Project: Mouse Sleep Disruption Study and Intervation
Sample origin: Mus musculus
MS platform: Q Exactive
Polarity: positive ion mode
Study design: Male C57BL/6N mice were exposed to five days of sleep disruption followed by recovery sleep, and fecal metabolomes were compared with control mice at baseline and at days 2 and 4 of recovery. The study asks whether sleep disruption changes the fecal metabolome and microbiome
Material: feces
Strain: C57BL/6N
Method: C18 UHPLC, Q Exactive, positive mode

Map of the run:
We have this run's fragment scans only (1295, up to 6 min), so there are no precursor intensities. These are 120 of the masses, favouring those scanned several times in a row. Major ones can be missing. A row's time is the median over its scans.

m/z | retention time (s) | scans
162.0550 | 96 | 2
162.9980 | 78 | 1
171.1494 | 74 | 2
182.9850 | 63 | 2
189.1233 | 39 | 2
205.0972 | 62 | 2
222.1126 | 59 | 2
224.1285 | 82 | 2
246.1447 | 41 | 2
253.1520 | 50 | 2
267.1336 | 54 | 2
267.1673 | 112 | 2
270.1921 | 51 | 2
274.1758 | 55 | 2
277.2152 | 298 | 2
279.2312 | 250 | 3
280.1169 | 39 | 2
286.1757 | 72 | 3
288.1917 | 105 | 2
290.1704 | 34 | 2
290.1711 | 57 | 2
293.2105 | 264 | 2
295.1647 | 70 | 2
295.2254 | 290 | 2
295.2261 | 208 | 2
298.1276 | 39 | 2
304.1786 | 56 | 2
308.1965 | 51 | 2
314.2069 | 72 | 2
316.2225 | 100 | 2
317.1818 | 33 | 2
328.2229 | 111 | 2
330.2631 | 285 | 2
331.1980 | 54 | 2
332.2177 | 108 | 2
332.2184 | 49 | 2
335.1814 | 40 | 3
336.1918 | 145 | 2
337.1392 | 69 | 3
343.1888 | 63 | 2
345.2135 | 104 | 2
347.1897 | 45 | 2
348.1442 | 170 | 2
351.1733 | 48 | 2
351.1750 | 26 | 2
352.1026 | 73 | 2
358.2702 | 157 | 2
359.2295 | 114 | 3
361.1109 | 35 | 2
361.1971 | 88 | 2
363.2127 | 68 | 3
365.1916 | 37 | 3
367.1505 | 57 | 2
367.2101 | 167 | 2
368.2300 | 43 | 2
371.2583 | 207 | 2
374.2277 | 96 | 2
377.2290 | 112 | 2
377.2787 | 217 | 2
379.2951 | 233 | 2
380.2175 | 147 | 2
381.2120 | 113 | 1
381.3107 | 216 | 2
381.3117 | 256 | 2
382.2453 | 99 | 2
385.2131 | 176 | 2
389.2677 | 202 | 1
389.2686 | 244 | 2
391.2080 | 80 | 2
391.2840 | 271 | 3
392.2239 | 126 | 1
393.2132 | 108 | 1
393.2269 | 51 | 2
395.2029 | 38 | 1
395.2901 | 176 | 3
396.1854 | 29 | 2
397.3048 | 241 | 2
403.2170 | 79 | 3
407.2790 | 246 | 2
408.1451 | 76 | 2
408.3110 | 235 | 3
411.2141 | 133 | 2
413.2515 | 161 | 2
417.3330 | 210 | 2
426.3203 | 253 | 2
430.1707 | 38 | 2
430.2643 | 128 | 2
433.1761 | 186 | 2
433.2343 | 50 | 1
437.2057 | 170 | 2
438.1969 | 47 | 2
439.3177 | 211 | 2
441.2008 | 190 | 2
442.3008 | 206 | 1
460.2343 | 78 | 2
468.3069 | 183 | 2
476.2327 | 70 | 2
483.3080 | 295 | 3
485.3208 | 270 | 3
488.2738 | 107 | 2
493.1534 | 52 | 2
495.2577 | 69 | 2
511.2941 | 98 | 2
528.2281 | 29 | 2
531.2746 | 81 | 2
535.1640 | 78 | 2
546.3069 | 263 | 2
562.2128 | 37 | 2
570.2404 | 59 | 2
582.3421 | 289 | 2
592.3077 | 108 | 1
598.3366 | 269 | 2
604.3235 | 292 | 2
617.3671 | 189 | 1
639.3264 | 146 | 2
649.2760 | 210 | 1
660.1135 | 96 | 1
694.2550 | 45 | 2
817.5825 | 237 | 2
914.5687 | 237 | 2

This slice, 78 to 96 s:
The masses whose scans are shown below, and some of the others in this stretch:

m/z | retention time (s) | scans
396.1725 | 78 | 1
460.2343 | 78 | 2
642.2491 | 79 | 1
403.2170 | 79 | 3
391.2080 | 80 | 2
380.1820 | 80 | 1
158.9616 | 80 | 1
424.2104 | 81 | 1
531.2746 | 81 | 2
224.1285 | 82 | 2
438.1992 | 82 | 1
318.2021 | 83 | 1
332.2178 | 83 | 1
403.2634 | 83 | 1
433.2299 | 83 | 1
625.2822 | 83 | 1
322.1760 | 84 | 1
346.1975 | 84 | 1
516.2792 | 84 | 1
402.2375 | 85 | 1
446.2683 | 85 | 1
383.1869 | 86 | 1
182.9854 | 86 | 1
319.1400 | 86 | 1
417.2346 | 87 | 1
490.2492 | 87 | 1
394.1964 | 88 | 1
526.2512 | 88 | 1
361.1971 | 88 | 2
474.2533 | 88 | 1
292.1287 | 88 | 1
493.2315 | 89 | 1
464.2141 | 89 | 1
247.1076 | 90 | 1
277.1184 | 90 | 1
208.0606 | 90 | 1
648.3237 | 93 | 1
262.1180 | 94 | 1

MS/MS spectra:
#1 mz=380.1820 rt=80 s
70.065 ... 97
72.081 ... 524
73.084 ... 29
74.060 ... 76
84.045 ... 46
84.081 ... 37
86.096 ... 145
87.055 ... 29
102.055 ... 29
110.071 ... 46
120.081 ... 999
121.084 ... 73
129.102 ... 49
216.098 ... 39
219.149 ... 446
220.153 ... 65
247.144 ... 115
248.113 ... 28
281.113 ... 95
[M+H]+ of C18H25N3O6; a weak lead is Val-Phe-Asp, CC(C)C(N)C(=O)NC(Cc1ccccc1)C(=O)NC(CC(=O)O)C(=O)O or something close to it. Confidence 0.62. Class: Polypeptides.
Annotated peaks:
m/z 70.065 C4H8N+
m/z 72.081 C4H10N+
m/z 74.060 C3H8NO+
m/z 84.045 C4H6NO+
m/z 86.096 C5H12N+
m/z 110.071 C5H8N3+
m/z 129.102 C6H13N2O+
m/z 219.149 C13H19N2O+ (C5H7NO5 lost)
m/z 247.144 C14H19N2O2+ (C4H7NO4 lost)
m/z 281.113 C13H17N2O5+ (C5H9NO lost)

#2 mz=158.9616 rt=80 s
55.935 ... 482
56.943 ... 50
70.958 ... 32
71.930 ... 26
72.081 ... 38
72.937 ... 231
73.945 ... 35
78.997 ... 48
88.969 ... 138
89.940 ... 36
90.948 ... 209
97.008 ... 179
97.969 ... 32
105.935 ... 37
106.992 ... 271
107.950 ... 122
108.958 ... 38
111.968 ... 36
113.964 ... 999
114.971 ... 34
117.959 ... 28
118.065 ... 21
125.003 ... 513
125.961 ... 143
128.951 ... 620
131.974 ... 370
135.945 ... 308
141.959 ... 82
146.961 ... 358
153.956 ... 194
Likely salt cluster ion. Confidence 0.80.

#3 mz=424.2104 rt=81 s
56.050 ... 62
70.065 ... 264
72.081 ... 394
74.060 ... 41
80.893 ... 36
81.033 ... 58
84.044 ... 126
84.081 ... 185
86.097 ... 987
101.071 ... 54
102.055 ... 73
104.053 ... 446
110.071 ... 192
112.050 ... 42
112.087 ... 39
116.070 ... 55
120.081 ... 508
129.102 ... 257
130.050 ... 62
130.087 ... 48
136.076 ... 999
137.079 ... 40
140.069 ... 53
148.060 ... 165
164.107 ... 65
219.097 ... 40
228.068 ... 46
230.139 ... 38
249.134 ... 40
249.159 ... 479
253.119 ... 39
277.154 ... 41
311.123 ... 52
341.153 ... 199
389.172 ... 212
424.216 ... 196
Tentative composition C20H30N3O7+. This scan alone may not settle the call. Confidence 0.68.
Candidates for C20H29N3O7 [M+H]+, with the chance of each:
Ile-Tyr-Glu, CCC(C)C(N)C(=O)NC(Cc1ccc(O)cc1)C(=O)NC(CCC(=O)O)C(=O)O: 27%
Leu-Tyr-Glu, CC(C)CC(N)C(=O)NC(Cc1ccc(O)cc1)C(=O)NC(CCC(=O)O)C(=O)O: 5%
not listed: 68%
Annotated peaks:
m/z 56.050 C3H6N+
m/z 70.065 C4H8N+
m/z 72.081 C4H10N+
m/z 74.060 C3H8NO+
m/z 81.033 C5H5O+
m/z 84.044 C4H6NO+
m/z 84.081 C5H10N+
m/z 86.097 C5H12N+
m/z 101.071 C4H9N2O+
m/z 102.055 C4H8NO2+
m/z 110.071 C5H8N3+
m/z 112.050 C4H6N3O+
m/z 116.070 C5H10NO2+
m/z 129.102 C6H13N2O+
m/z 130.050 C5H8NO3+
m/z 130.087 C6H12NO2+
m/z 136.076 C8H10NO+
m/z 148.060 C5H10NO4+
m/z 164.107 C10H14NO+
m/z 219.097 C8H15N2O5+
m/z 249.159 C14H21N2O2+ (C6H9NO5 lost)
m/z 277.154 C15H21N2O3+ (C5H9NO4 lost)
m/z 311.123 C14H19N2O6+ (C6H11NO lost)
m/z 389.172 C20H25N2O6+ (H2O + NH3 lost)

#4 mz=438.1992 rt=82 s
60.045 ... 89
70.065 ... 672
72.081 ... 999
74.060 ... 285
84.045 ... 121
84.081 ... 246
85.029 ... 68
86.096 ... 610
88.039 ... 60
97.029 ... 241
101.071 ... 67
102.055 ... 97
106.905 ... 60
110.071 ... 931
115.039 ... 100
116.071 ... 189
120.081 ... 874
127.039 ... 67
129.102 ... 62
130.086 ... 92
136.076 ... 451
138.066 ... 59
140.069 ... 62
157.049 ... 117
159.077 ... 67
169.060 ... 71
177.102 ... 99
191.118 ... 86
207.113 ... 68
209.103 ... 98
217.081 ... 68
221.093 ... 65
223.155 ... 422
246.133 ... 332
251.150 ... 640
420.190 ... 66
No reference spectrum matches. Candidate ion formulas, none certain: C19H28N5O7+ 0.11. Low-mass fragments fit 169.060 C7H9N2O3+, 138.066 C6H8N3O+, 136.076 C8H10NO+, 116.071 C5H10NO2+, 115.039 C5H7O3+, 102.055 C4H8NO2+, 101.071 C4H9N2O+, 88.039 C3H6NO2+, 86.096 C5H12N+, 85.029 C4H5O2+, 84.081 C5H10N+, 84.045 C4H6NO+, 74.060 C3H8NO+, 72.081 C4H10N+, 70.065 C4H8N+, 60.045 C2H6NO+.

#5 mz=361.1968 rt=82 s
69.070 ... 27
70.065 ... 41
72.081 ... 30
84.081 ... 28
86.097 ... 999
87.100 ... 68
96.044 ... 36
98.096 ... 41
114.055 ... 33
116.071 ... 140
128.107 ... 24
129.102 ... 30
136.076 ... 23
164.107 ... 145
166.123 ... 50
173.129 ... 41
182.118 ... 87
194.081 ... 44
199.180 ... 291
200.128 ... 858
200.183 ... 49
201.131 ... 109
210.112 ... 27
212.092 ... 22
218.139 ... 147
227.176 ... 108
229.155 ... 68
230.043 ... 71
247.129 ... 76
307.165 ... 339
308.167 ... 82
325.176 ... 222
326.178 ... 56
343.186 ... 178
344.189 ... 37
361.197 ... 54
Ion C16H29N2O7+, likely [M+H]+ of C16H28N2O7; structure open. Confidence 0.90. Class: Carboxylic acids and derivatives.
Annotated peaks:
m/z 70.065 C4H8N+
m/z 86.097 C5H12N+
m/z 98.096 C6H12N+
m/z 116.071 C5H10NO2+
m/z 164.107 C10H14NO+ (C6H15NO6 lost)
m/z 166.123 C10H16NO+ (C6H13NO6 lost)
m/z 173.129 C8H17N2O2+ (C8H12O5 lost)
m/z 182.118 C10H16NO2+ (C6H13NO5 lost)
m/z 194.081 C10H12NO3+
m/z 199.180 C11H23N2O+ (C5H6O6 lost)
m/z 200.128 C10H18NO3+ (C6H11NO4 lost)
m/z 218.139 C10H20NO4+ (C6H9NO3 lost)
m/z 227.176 C12H23N2O2+ (C4H6O5 lost)
m/z 229.155 C11H21N2O3+ (C5H8O4 lost)
m/z 247.129 C10H19N2O5+ (C6H10O2 lost)
m/z 307.165 C16H23N2O4+ (3 H2O lost)
m/z 325.176 C16H25N2O5+ (2 H2O lost)
m/z 343.186 C16H27N2O6+ (H2O lost)
m/z 361.197 C16H29N2O7+ precursor

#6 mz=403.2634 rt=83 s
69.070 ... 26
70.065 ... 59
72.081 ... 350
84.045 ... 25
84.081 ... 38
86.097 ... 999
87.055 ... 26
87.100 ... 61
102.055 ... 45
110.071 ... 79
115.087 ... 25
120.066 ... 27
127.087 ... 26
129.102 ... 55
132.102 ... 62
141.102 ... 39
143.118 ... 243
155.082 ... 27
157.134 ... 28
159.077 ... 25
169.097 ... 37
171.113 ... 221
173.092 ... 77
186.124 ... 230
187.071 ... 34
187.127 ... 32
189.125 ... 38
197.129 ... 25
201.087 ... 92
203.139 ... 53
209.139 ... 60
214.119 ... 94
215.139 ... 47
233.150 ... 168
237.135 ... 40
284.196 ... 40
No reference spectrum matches. No formula scored well. Low-mass fragments fit 173.092 C7H13N2O3+, 132.102 C6H14NO2+, 86.097 C5H12N+, 72.081 C4H10N+, 70.065 C4H8N+.

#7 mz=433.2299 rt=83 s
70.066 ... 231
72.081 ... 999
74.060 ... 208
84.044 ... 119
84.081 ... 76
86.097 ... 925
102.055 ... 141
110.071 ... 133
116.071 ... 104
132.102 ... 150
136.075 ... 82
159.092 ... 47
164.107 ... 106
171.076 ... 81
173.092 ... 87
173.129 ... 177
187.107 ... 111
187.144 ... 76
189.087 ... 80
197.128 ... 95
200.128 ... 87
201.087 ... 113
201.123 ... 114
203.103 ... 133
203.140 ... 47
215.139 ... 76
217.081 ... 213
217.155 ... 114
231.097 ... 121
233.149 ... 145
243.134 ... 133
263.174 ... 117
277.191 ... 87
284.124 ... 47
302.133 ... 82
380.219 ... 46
Ion C18H33N4O8+, likely [M+H]+ of C18H32N4O8; structure open. Confidence 0.90. Class: Polypeptides.
Annotated peaks:
m/z 70.066 C4H8N+
m/z 72.081 C4H10N+
m/z 74.060 C3H8NO+
m/z 84.044 C4H6NO+
m/z 84.081 C5H10N+
m/z 86.097 C5H12N+
m/z 102.055 C4H8NO2+
m/z 110.071 C5H8N3+
m/z 116.071 C5H10NO2+
m/z 132.102 C6H14NO2+
m/z 136.075 C8H10NO+
m/z 159.092 C10H11N2+
m/z 164.107 C10H14NO+
m/z 171.076 C7H11N2O3+
m/z 173.092 C7H13N2O3+
m/z 173.129 C8H17N2O2+
m/z 187.107 C8H15N2O3+
m/z 187.144 C9H19N2O2+
m/z 189.087 C7H13N2O4+
m/z 197.128 C10H17N2O2+
m/z 200.128 C10H18NO3+
m/z 201.087 C8H13N2O4+
m/z 201.123 C9H17N2O3+
m/z 203.103 C8H15N2O4+
m/z 203.140 C9H19N2O3+
m/z 215.139 C10H19N2O3+
m/z 217.081 C8H13N2O5+
m/z 217.155 C10H21N2O3+
m/z 231.097 C9H15N2O5+
m/z 233.149 C10H21N2O4+
m/z 243.134 C11H19N2O4+ (C7H14N2O4 lost)
m/z 263.174 C15H23N2O2+ (C3H10N2O6 lost)
m/z 277.191 C16H25N2O2+ (C2H8N2O6 lost)
m/z 284.124 C12H18N3O5+ (C6H15NO3 lost)
m/z 302.133 C12H20N3O6+ (C6H13NO2 lost)

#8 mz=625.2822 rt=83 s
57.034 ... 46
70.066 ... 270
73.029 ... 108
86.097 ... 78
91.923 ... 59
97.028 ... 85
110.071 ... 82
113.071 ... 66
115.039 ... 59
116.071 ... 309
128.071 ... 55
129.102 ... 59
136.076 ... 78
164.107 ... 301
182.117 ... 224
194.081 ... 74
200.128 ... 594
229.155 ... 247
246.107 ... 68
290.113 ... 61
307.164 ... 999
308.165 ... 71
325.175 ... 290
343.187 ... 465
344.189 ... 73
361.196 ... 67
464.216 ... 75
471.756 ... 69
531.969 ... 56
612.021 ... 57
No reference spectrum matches. No formula scored well. Low-mass fragments fit 128.071 C6H10NO2+, 116.071 C5H10NO2+, 115.039 C5H7O3+, 113.071 C5H9N2O+, 86.097 C5H12N+, 73.029 C3H5O2+, 70.066 C4H8N+.

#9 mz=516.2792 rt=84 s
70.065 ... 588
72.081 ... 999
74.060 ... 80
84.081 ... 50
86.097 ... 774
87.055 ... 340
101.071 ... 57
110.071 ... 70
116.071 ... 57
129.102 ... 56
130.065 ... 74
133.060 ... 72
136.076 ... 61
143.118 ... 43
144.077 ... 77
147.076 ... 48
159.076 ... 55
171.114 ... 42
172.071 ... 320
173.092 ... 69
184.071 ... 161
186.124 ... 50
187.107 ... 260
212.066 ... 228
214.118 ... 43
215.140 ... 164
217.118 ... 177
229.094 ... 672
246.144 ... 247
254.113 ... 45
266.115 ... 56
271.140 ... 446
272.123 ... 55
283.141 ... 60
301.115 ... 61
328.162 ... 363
Ion C21H38N7O8+, likely [M+H]+ of C21H37N7O8; structure open. This scan alone may not settle the call. Confidence 0.89.
Annotated peaks:
m/z 70.065 C4H8N+
m/z 72.081 C4H10N+
m/z 74.060 C3H8NO+
m/z 84.081 C5H10N+
m/z 86.097 C5H12N+
m/z 87.055 C3H7N2O+
m/z 101.071 C4H9N2O+
m/z 110.071 C5H8N3+
m/z 116.071 C5H10NO2+
m/z 129.102 C6H13N2O+
m/z 130.065 C9H8N+
m/z 133.060 C4H9N2O3+
m/z 136.076 C8H10NO+
m/z 143.118 C7H15N2O+
m/z 144.077 C5H10N3O2+
m/z 147.076 C5H11N2O3+
m/z 159.076 C6H11N2O3+
m/z 171.114 C8H15N2O2+
m/z 172.071 C6H10N3O3+
m/z 173.092 C7H13N2O3+
m/z 184.071 C7H10N3O3+
m/z 186.124 C8H16N3O2+
m/z 187.107 C8H15N2O3+
m/z 212.066 C8H10N3O4+
m/z 214.118 C9H16N3O3+
m/z 215.140 C10H19N2O3+
m/z 229.094 C8H13N4O4+
m/z 246.144 C10H20N3O4+
m/z 254.113 C11H16N3O4+
m/z 283.141 C12H19N4O4+
m/z 301.115 C11H17N4O6+
m/z 328.162 C13H22N5O5+ (C8H16N2O3 lost)

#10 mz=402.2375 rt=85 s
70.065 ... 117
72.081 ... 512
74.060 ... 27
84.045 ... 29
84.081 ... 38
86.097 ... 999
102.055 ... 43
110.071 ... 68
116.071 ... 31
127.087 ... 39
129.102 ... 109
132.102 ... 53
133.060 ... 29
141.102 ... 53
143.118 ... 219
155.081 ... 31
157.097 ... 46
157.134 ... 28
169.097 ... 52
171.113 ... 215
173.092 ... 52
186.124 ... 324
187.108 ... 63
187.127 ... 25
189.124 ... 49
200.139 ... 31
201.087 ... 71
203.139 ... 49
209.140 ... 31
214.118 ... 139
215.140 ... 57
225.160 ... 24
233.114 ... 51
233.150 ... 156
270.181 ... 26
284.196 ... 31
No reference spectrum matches. Candidate ion formulas, none certain: C22H32N3O4+ 0.22. Low-mass fragments fit 173.092 C7H13N2O3+, 86.097 C5H12N+, 72.081 C4H10N+, 70.065 C4H8N+.

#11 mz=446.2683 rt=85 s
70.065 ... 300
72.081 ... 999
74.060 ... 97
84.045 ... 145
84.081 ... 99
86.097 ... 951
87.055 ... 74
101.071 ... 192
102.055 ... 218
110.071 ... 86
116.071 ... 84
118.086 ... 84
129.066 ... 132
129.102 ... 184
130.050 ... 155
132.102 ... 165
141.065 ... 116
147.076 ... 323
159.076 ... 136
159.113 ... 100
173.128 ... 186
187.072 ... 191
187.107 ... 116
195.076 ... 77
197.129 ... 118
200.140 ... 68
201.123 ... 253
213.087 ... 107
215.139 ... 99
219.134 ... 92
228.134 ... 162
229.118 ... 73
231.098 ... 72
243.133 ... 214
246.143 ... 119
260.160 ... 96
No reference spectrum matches. No formula scored well. Low-mass fragments fit 159.076 C6H11N2O3+, 147.076 C5H11N2O3+, 141.065 C6H9N2O2+, 130.050 C5H8NO3+, 129.066 C5H9N2O2+, 118.086 C5H12NO2+, 116.071 C5H10NO2+, 102.055 C4H8NO2+, 101.071 C4H9N2O+, 87.055 C3H7N2O+, 86.097 C5H12N+, 84.081 C5H10N+, 84.045 C4H6NO+, 74.060 C3H8NO+, 72.081 C4H10N+, 70.065 C4H8N+.

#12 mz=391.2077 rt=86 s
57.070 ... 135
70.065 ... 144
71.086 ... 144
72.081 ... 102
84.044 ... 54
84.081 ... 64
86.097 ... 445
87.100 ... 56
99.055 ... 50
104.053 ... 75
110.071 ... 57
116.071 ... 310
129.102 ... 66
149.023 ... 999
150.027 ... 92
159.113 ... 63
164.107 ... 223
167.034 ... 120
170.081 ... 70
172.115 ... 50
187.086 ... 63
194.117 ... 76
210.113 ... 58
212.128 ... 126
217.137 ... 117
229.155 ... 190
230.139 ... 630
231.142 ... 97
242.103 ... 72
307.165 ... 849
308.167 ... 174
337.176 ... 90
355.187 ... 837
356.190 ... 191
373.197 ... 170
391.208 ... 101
Ion C17H31N2O8+, likely [M+H]+ of C17H30N2O8; structure open. Confidence 0.91. Class: Carboxylic acids and derivatives. This scan alone may not settle the call.
Candidates for C17H30N2O8 [M+H]+, with the chance of each:
CC(C)CC(NCC(=O)C(O)C(O)C(O)CO)C(=O)N1CCCC1C(=O)O (in silico): 13%
not listed: 87%
Annotated peaks:
m/z 57.070 C4H9+
m/z 70.065 C4H8N+
m/z 71.086 C5H11+
m/z 72.081 C4H10N+
m/z 84.044 C4H6NO+
m/z 84.081 C5H10N+
m/z 86.097 C5H12N+
m/z 99.055 C4H7N2O+
m/z 116.071 C5H10NO2+
m/z 129.102 C6H13N2O+
m/z 149.023 C8H5O3+
m/z 159.113 C7H15N2O2+
m/z 164.107 C10H14NO+
m/z 167.034 C8H7O4+
m/z 170.081 C8H12NO3+
m/z 187.086 C11H11N2O+
m/z 194.117 C11H16NO2+ (C6H15NO6 lost)
m/z 210.113 C11H16NO3+ (C6H15NO5 lost)
m/z 212.128 C11H18NO3+ (C6H13NO5 lost)
m/z 229.155 C11H21N2O3+ (C6H10O5 lost)
m/z 230.139 C11H20NO4+ (C6H11NO4 lost)
m/z 242.103 C11H16NO5+ (C6H15NO3 lost)
m/z 307.165 C16H23N2O4+
m/z 337.176 C17H25N2O5+ (3 H2O lost)
m/z 355.187 C17H27N2O6+ (2 H2O lost)
m/z 373.197 C17H29N2O7+ (H2O lost)
m/z 391.208 C17H31N2O8+ precursor

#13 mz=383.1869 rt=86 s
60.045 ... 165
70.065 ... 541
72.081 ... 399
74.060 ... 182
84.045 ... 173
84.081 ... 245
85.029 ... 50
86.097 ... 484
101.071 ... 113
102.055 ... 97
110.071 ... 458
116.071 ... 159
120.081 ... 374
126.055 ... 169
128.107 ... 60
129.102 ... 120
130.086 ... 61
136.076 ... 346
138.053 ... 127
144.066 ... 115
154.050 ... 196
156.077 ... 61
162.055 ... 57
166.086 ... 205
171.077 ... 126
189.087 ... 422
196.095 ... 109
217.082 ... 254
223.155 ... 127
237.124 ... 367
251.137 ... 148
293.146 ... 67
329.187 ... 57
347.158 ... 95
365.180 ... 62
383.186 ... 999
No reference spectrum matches. No formula scored well. Low-mass fragments fit 144.066 C6H10NO3+, 116.071 C5H10NO2+, 102.055 C4H8NO2+, 101.071 C4H9N2O+, 86.097 C5H12N+, 85.029 C4H5O2+, 84.081 C5H10N+, 84.045 C4H6NO+, 74.060 C3H8NO+, 72.081 C4H10N+, 70.065 C4H8N+, 60.045 C2H6NO+.

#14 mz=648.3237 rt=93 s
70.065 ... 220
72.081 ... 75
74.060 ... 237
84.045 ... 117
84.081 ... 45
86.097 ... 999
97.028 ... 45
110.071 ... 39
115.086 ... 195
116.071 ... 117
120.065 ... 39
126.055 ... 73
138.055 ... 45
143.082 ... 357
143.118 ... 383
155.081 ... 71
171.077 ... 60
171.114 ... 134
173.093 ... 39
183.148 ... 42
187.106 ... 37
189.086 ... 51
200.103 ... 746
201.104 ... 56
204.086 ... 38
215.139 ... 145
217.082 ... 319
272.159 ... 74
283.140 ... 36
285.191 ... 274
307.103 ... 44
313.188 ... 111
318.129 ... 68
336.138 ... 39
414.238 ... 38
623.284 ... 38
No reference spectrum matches. No formula scored well. Low-mass fragments fit 126.055 C6H8NO2+, 116.071 C5H10NO2+, 115.086 C5H11N2O+, 86.097 C5H12N+, 84.045 C4H6NO+, 74.060 C3H8NO+, 72.081 C4H10N+, 70.065 C4H8N+.

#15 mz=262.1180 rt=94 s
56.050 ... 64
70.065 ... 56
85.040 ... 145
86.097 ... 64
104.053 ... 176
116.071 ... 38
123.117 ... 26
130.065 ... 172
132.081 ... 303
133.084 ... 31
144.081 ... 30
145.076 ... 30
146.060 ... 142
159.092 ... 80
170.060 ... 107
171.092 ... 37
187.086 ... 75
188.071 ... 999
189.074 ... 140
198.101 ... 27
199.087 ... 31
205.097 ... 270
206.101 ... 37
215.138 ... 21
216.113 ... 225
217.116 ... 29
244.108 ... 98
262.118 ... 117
The ion is C13H16N3O3+. Confidence 1.00. Class: Carboxylic acids and derivatives.
Annotated peaks:
m/z 56.050 C3H6N+
m/z 70.065 C4H8N+ (C9H8N2O3 lost)
m/z 85.040 C3H5N2O+ (C10H11NO2 lost)
m/z 86.097 C5H12N+ (C8H4N2O3 lost)
m/z 130.065 C9H8N+ (C4H8N2O3 lost)
m/z 132.081 C9H10N+ (C4H6N2O3 lost)
m/z 146.060 C9H8NO+ (C4H8N2O2 lost)
m/z 159.092 C10H11N2+ (C3H5NO3 lost)
m/z 170.060 C11H8NO+ (C2H8N2O2 lost)
m/z 187.086 C11H11N2O+ (C2H5NO2 lost)
m/z 188.071 C11H10NO2+ (C2H6N2O lost)
m/z 205.097 C11H13N2O2+ (C2H3NO lost)
m/z 216.113 C12H14N3O+ (CH2O2 lost)
m/z 244.108 C13H14N3O2+ (H2O lost)
m/z 262.118 C13H16N3O3+ precursor

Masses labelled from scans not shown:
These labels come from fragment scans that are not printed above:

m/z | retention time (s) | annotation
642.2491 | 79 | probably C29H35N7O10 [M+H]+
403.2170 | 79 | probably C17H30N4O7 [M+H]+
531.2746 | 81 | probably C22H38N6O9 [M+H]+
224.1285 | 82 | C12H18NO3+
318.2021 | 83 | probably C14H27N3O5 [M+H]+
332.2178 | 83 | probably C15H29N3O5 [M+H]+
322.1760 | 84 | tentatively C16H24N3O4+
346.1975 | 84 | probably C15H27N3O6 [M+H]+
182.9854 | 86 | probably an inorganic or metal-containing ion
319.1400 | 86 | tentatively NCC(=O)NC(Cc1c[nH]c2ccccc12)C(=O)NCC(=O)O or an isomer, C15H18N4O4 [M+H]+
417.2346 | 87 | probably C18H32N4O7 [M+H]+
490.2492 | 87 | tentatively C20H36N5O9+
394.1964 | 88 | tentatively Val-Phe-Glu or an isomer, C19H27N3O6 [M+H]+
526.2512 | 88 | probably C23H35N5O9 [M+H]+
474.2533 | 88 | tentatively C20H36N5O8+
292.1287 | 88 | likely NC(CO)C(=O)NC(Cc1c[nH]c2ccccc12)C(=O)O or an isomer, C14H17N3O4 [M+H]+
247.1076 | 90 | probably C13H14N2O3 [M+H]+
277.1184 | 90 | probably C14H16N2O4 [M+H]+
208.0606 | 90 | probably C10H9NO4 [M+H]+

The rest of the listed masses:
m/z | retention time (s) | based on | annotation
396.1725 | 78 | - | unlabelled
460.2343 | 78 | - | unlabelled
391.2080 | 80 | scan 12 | probably C17H30N2O8 [M+H]+
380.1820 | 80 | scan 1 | tentatively Val-Phe-Asp or an isomer, C18H25N3O6 [M+H]+
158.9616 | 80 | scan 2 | probably a salt cluster ion
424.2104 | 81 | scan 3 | tentatively C20H30N3O7+
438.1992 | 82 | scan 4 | unlabelled
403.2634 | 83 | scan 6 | unlabelled
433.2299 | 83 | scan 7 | probably C18H32N4O8 [M+H]+
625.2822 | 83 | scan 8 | unlabelled
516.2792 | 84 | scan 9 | probably C21H37N7O8 [M+H]+
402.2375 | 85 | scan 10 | unlabelled
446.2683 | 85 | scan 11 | unlabelled
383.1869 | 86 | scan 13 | unlabelled
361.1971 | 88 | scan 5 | probably C16H28N2O7 [M+H]+
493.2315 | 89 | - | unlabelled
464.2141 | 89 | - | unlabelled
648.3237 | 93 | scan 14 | unlabelled
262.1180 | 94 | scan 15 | C13H16N3O3+